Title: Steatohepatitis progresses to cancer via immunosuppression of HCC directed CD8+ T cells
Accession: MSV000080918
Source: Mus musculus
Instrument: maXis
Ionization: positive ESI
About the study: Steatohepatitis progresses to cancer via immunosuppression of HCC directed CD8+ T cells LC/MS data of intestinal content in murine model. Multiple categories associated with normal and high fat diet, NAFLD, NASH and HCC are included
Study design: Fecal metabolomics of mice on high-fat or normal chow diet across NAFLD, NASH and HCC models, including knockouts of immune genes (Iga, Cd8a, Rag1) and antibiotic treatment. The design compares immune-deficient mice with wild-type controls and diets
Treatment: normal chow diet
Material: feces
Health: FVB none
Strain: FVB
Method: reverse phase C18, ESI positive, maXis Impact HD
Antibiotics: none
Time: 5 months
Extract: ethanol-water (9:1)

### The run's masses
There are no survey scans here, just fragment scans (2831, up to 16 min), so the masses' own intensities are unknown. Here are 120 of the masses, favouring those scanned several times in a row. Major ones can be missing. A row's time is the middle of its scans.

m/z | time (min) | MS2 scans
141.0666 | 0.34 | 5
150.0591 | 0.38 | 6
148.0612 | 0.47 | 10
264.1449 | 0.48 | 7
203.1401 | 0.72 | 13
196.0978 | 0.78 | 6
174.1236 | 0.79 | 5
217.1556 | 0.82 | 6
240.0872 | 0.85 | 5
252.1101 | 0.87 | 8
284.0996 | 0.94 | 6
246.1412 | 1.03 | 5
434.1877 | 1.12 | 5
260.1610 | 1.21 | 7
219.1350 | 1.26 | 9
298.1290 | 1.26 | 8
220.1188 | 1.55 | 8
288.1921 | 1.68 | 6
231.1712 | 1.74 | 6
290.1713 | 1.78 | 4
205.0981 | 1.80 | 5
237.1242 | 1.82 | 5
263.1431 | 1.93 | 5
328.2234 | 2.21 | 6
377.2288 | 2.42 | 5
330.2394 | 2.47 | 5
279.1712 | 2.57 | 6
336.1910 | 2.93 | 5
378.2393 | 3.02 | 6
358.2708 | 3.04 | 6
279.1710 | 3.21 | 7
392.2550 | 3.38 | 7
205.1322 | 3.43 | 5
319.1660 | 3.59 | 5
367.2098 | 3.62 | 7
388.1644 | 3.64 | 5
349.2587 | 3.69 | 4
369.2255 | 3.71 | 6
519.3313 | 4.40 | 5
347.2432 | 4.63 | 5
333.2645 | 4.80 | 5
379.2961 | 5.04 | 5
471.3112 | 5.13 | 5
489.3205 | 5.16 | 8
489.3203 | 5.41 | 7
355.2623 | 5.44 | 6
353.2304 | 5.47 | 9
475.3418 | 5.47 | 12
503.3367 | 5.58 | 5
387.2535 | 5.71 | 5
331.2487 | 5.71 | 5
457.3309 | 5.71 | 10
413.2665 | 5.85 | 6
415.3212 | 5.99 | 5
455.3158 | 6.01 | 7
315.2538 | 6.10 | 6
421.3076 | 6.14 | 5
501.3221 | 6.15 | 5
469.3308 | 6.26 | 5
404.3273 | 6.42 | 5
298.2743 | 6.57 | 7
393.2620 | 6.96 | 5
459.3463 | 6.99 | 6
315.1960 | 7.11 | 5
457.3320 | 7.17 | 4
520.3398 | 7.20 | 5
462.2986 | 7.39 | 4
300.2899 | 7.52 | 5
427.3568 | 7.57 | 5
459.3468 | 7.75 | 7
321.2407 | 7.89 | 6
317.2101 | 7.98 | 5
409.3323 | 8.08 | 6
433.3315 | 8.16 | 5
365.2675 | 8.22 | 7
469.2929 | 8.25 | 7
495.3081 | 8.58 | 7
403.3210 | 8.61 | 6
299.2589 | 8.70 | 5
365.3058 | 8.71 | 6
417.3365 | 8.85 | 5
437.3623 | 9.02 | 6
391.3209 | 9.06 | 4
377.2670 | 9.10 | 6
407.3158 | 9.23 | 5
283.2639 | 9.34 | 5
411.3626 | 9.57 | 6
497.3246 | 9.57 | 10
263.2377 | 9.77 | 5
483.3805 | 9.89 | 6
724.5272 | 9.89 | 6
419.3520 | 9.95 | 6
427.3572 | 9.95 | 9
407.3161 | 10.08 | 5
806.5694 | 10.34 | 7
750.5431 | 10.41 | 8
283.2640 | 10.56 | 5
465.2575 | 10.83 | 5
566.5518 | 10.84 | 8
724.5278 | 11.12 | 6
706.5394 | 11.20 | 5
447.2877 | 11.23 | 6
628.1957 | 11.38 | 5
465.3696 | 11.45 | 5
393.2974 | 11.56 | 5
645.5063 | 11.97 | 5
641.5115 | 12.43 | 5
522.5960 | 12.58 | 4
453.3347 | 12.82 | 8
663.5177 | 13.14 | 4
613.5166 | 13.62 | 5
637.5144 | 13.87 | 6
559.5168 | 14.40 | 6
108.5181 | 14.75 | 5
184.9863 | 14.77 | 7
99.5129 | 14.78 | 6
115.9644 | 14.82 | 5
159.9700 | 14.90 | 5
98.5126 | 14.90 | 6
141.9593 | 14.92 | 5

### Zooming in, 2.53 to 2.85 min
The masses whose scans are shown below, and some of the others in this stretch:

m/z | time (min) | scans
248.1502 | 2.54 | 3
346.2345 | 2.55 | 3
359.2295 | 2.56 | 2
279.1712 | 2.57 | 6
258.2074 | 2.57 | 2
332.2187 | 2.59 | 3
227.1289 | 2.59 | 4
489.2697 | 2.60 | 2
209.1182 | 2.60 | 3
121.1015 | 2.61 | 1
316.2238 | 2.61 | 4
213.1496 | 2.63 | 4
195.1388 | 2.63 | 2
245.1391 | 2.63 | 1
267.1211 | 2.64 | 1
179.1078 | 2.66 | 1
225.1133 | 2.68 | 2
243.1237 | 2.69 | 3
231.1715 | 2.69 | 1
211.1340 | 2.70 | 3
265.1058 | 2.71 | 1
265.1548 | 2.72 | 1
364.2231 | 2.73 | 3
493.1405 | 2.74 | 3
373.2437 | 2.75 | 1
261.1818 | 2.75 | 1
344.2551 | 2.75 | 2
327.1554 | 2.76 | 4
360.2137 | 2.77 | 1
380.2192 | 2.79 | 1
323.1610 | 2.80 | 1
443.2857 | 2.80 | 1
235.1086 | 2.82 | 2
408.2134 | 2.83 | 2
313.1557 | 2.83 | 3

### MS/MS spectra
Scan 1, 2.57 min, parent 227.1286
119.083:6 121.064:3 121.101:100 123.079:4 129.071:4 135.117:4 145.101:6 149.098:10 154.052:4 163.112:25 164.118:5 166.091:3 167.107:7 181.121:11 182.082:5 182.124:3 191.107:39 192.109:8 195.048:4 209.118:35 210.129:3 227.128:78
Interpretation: Ion C12H19O4+, likely [M+H]+ of C12H18O4; structure open. Estimated probability 0.90.
Ranked candidates for C12H18O4 [M+H]+: O=C(O)CC1CCC2C(CC(=O)O)CCC12 (0.12); 2-[3-(carboxymethyl)-2-bicyclo[2.2.2]octanyl]acetic acid, O=C(O)CC1C2CCC(CC2)C1CC(=O)O (0.06); none of these (0.82)

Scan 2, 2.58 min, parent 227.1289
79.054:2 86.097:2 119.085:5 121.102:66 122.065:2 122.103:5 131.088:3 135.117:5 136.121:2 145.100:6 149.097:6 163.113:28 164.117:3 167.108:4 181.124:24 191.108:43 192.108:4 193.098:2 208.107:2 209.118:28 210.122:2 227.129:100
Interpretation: Fragments: 209.118 C12H17O3+, 191.108 C12H15O2+, 181.124 C11H17O2+, 163.113 C11H15O+, 149.097 C10H13O+, 121.102 C9H13+. Ion C12H19O4+, likely [M+H]+ of C12H18O4; structure open. Estimated probability 0.92.
Ranked candidates for C12H18O4 [M+H]+: O=C(O)CC1CCC2C(CC(=O)O)CCC12 (0.12); 2-[3-(carboxymethyl)-2-bicyclo[2.2.2]octanyl]acetic acid, O=C(O)CC1C2CCC(CC2)C1CC(=O)O (0.06); none of these (0.82)

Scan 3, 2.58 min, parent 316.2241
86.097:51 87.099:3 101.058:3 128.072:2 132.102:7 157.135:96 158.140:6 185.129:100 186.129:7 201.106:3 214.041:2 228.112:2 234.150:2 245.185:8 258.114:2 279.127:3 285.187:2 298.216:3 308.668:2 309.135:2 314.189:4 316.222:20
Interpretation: Fragment formulas: 185.129 C9H17N2O2+, 157.135 C8H17N2O+. Ion C15H30N3O4+, likely [M+H]+ of C15H29N3O4; structure open. Estimated probability 0.96.
Ranked candidates for C15H29N3O4 [M+H]+: Ala-Ile-Ile, CCC(C)C(NC(=O)C(NC(=O)C(C)N)C(C)CC)C(=O)O (0.08); Ala-Ile-Leu, CCC(C)C(NC(=O)C(C)N)C(=O)NC(CC(C)C)C(=O)O (0.06); Ala-Leu-Ile, CCC(C)C(NC(=O)C(CC(C)C)NC(=O)C(C)N)C(=O)O (0.05); Ala-Leu-Leu, CC(C)CC(NC(=O)C(CC(C)C)NC(=O)C(C)N)C(=O)O (0.03); none of these (0.78)

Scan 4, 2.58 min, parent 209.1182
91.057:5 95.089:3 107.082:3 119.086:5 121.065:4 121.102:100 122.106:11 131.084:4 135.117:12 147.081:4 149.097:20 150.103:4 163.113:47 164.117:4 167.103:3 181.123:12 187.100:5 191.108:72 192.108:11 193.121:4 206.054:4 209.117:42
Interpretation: Appears at about the same time as scan 1, and together they fit one molecule, C12H18O4, as [M+H]+ there and [M+H-H2O]+ here. That would make the ion C12H17O3+.

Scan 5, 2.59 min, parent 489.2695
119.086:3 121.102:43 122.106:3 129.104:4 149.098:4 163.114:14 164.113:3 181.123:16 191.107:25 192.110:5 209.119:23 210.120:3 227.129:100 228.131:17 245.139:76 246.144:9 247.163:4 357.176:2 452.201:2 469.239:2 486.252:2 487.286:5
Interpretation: Assigned ions: 245.139 C12H21O5+, 227.129 C12H19O4+, 121.102 C9H13+. Ion formula C24H41O10+; adduct and structure open. Estimated probability 1.00.

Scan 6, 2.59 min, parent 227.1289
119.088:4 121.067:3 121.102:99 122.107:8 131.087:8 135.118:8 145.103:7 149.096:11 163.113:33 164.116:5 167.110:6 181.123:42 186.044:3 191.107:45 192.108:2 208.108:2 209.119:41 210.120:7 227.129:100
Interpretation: Assigned product ions: 191.107 C12H15O2+, 121.102 C9H13+. Ion formula C12H19O4+; adduct and structure open. Estimated probability 1.00.

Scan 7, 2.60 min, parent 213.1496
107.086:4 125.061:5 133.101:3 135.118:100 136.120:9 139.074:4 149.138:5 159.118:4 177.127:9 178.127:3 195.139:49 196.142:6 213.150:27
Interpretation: Peaks explained: 195.139 C12H19O2+, 177.127 C12H17O+, 135.118 C10H15+, 107.086 C8H11+. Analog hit: gamma-Decalactone | CCCCCCC1CCC(=O)O1 | [M+H]+ | delta +42.0106 | +C2H2O. (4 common, 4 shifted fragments) Formula C12H20O3, [M+H]+. The formula is firmer than the structure.

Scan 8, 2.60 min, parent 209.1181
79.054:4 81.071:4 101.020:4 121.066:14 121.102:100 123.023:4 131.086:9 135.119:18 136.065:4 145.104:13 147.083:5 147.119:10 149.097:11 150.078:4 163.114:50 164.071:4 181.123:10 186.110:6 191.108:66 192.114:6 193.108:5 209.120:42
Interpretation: Elutes with scan 1, and together they fit one molecule, C12H18O4, as [M+H]+ there and [M+H-H2O]+ here. The ion is then C12H17O3+.

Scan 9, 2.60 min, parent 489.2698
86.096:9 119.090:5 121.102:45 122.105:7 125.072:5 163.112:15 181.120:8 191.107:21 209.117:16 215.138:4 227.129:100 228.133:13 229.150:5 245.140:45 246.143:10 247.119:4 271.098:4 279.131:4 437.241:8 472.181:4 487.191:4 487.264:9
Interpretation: Assigned ions: 245.140 C12H21O5+, 227.129 C12H19O4+, 121.102 C9H13+. Ion formula C24H41O10+; adduct and structure open. Estimated probability 1.00.

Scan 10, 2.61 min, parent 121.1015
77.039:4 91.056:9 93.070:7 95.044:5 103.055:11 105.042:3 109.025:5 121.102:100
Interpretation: Precursor loses C2H4 to 93.070. Peaks explained: 93.070 C7H9+, 77.039 C6H5+. Ion formula C9H13+; adduct and structure open.

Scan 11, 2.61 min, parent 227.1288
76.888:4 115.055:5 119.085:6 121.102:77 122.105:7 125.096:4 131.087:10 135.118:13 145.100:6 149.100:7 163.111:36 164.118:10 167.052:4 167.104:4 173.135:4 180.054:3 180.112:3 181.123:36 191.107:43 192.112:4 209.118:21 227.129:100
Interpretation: Fragment formulas: 209.118 C12H17O3+, 191.107 C12H15O2+, 181.123 C11H17O2+, 121.102 C9H13+. Ion C12H19O4+, likely [M+H]+ of C12H18O4; structure open. Estimated probability 0.90.
Ranked candidates for C12H18O4 [M+H]+: O=C(O)CC1CCC2C(CC(=O)O)CCC12 (0.12); 2-[3-(carboxymethyl)-2-bicyclo[2.2.2]octanyl]acetic acid, O=C(O)CC1C2CCC(CC2)C1CC(=O)O (0.06); none of these (0.82)

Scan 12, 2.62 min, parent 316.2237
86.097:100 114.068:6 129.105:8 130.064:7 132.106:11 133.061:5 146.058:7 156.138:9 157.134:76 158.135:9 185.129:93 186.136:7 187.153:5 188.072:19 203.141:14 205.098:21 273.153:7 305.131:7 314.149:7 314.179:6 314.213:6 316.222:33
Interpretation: Peaks explained: 203.141 C9H19N2O3+, 185.129 C9H17N2O2+, 157.134 C8H17N2O+, 156.138 C9H18NO+, 133.061 C4H9N2O3+, 86.097 C5H12N+. Ion C15H30N3O4+, likely [M+H]+ of C15H29N3O4; structure open. Estimated probability 0.94.

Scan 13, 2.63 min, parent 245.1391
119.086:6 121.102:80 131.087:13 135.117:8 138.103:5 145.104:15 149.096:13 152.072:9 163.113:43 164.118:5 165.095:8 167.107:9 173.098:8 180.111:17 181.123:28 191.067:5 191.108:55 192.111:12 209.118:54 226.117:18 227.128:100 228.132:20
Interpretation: Assigned ions: 227.128 C12H19O4+, 209.118 C12H17O3+, 191.108 C12H15O2+, 121.102 C9H13+. Ion formula C12H21O5+; adduct and structure open. Estimated probability 1.00.

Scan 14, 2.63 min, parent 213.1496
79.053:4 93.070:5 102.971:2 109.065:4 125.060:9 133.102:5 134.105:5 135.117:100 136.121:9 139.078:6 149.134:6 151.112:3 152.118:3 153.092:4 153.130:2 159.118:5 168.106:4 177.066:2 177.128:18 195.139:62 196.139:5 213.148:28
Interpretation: Peaks explained: 195.139 C12H19O2+, 177.128 C12H17O+, 149.134 C11H17+, 135.117 C10H15+, 125.060 C7H9O2+, 93.070 C7H9+. Ion C12H21O3+, likely [M+H]+ of C12H20O3; structure open. Estimated probability 0.94.
Ranked candidates for C12H20O3 [M+H]+: cucurbic acid, CCC=CCC1C(O)CCC1CC(=O)O (0.49); CCC=CCC1CCC(O)C1CC(=O)O (0.04); CCCCCC12OC(=O)CC1CCC2O (0.03); none of these (0.44)

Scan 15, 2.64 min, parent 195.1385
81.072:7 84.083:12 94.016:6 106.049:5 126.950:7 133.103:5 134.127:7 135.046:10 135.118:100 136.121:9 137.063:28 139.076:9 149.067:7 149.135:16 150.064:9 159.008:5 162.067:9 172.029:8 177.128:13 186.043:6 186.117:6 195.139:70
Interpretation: Appears at about the same time as scan 7, and together they fit one molecule, C12H20O3, as [M+H]+ there and [M+H-H2O]+ here. That would make the ion C12H19O2+.
Ranked candidates for C12H18O2 [M+H]+: C=C(C)C1CC=C(C)C(OC(C)=O)C1 (0.24); (4,7,7-trimethylcyclohepta-1,4-dien-1-yl) acetate, CC(=O)OC1=CCC(C)=CCC1(C)C (0.07); Menthadienyl acetate, C=C(C)C1CCC(=C)C(OC(C)=O)C1 (0.04); none of these (0.65)

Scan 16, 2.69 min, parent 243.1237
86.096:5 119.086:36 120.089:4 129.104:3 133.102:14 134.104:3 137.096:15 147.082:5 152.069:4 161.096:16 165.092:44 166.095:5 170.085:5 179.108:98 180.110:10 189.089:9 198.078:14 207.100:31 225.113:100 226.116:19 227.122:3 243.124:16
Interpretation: Fragments: 225.113 C12H17O4+, 179.108 C11H15O2+, 165.092 C10H13O2+. Ion C12H19O5+, likely [M+H]+ of C12H18O5; structure open. Estimated probability 0.98.
Ranked candidates for C12H18O5 [M+H]+: O=C(O)CCC12CCCCC1(O)OC(=O)CC2 (0.10); O=C(O)CCC1(CCC(=O)O)CCCCC1=O (0.09); O=C(O)CCCCC1C(=O)CCC1CC(=O)O (in silico) (0.07); CC1CCC(CC(=O)O)C(CCC(=O)O)C1=O (0.05); 3-[3-(2-carboxyethyl)-2-oxocyclohexyl]propanoic acid, O=C(O)CCC1CCCC(CCC(=O)O)C1=O (0.04); none of these (0.65)

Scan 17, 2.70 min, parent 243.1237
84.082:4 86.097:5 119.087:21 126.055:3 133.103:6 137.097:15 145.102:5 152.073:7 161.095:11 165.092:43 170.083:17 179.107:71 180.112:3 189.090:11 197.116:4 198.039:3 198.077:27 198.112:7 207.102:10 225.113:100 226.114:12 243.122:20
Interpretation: Fragments: 225.113 C12H17O4+, 179.107 C11H15O2+, 165.092 C10H13O2+. Ion C12H19O5+, likely [M+H]+ of C12H18O5; structure open. Estimated probability 0.95.
Ranked candidates for C12H18O5 [M+H]+: O=C(O)CCC12CCCCC1(O)OC(=O)CC2 (0.10); O=C(O)CCC1(CCC(=O)O)CCCCC1=O (0.09); O=C(O)CCCCC1C(=O)CCC1CC(=O)O (in silico) (0.07); CC1CCC(CC(=O)O)C(CCC(=O)O)C1=O (0.05); 3-[3-(2-carboxyethyl)-2-oxocyclohexyl]propanoic acid, O=C(O)CCC1CCCC(CCC(=O)O)C1=O (0.04); none of these (0.65)

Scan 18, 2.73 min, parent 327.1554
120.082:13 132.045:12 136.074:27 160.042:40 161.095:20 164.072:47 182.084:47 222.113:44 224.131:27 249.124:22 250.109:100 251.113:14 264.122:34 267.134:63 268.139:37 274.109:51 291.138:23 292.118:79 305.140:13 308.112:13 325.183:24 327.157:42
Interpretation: Fragment formulas: 292.118 C15H18NO5+, 274.109 C15H16NO4+, 267.134 C13H19N2O4+, 250.109 C13H16NO4+, 222.113 C12H16NO3+, 164.072 C9H10NO2+. Ion formula C15H23N2O6+; adduct and structure open. Estimated probability 0.99.

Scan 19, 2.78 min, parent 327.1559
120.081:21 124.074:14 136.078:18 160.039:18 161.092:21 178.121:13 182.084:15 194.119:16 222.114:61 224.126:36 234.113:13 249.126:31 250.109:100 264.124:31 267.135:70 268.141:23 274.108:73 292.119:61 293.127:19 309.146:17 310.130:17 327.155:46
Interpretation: Assigned ions: 292.119 C15H18NO5+, 274.108 C15H16NO4+, 267.135 C13H19N2O4+, 264.124 C14H18NO4+, 250.109 C13H16NO4+, 222.114 C12H16NO3+. Tentative composition C15H23N2O6+. Estimated probability 0.52.

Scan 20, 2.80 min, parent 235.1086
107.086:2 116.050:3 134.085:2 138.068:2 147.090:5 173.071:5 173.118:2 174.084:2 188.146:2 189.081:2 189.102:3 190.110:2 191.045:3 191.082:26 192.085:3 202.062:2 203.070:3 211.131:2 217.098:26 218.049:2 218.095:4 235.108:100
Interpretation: Assigned product ions: 217.098 C12H13N2O2+, 191.082 C10H11N2O2+. Ion C12H15N2O3+, likely [M+H]+ of C12H14N2O3; structure open. Estimated probability 0.82.

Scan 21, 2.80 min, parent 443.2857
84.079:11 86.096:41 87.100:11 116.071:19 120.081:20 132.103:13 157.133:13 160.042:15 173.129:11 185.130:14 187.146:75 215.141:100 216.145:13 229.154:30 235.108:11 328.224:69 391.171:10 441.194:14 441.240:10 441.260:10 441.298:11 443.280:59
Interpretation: Fragments with one fitting formula: 132.103 C6H14NO2+, 120.081 C8H10N+, 116.071 C5H10NO2+. No formula scored well. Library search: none.

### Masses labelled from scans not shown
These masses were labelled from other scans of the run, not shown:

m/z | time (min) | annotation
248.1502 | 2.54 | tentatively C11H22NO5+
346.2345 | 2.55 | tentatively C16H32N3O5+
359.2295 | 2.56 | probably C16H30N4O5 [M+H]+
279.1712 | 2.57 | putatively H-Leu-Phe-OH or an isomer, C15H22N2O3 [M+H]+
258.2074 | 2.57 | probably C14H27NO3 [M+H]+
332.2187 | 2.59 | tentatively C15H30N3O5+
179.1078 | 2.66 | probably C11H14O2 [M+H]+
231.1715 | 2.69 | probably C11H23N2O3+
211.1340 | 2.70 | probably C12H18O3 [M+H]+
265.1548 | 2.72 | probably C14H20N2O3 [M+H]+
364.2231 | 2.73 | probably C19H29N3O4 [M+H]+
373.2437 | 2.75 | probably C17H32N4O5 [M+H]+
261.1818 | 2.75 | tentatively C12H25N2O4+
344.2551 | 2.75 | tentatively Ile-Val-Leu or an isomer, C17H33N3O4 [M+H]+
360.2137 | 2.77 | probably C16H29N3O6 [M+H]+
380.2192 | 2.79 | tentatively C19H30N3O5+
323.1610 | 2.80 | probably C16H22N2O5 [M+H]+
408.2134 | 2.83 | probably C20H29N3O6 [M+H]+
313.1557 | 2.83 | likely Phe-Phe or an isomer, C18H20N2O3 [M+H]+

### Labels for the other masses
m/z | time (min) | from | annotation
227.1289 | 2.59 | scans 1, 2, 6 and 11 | probably C12H18O4 [M+H]+
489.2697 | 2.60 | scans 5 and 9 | C24H41O10+
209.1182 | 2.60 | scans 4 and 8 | C12H17O3+
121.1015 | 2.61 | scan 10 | probably C9H13+
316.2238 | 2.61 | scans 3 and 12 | probably C15H29N3O4 [M+H]+
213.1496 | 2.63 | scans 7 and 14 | probably C12H20O3 [M+H]+
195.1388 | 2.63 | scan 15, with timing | probably [M+H-H2O]+ of the molecule that gives 213.1496 (C12H20O3)
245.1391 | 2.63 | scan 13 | C12H21O5+
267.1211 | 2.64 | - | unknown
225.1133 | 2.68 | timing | probably [M+H-H2O]+ of the molecule that gives 243.1237 (C12H18O5)
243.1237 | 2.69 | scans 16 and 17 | probably C12H18O5 [M+H]+
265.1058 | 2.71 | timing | probably [M+Na]+ of the molecule that gives 243.1237 (C12H18O5)
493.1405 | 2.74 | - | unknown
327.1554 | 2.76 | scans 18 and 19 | C15H23N2O6+
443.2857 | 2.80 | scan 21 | unknown
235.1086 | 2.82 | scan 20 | probably C12H14N2O3 [M+H]+

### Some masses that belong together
- At 2.63 min, 2 masses probably come from one molecule, C12H20O3: 213.1496 [M+H]+ and 195.1388 [M+H-H2O]+.
- At 2.69 min, 3 masses probably come from one molecule, C12H18O5: 243.1237 [M+H]+, 265.1058 [M+Na]+ and 225.1133 [M+H-H2O]+.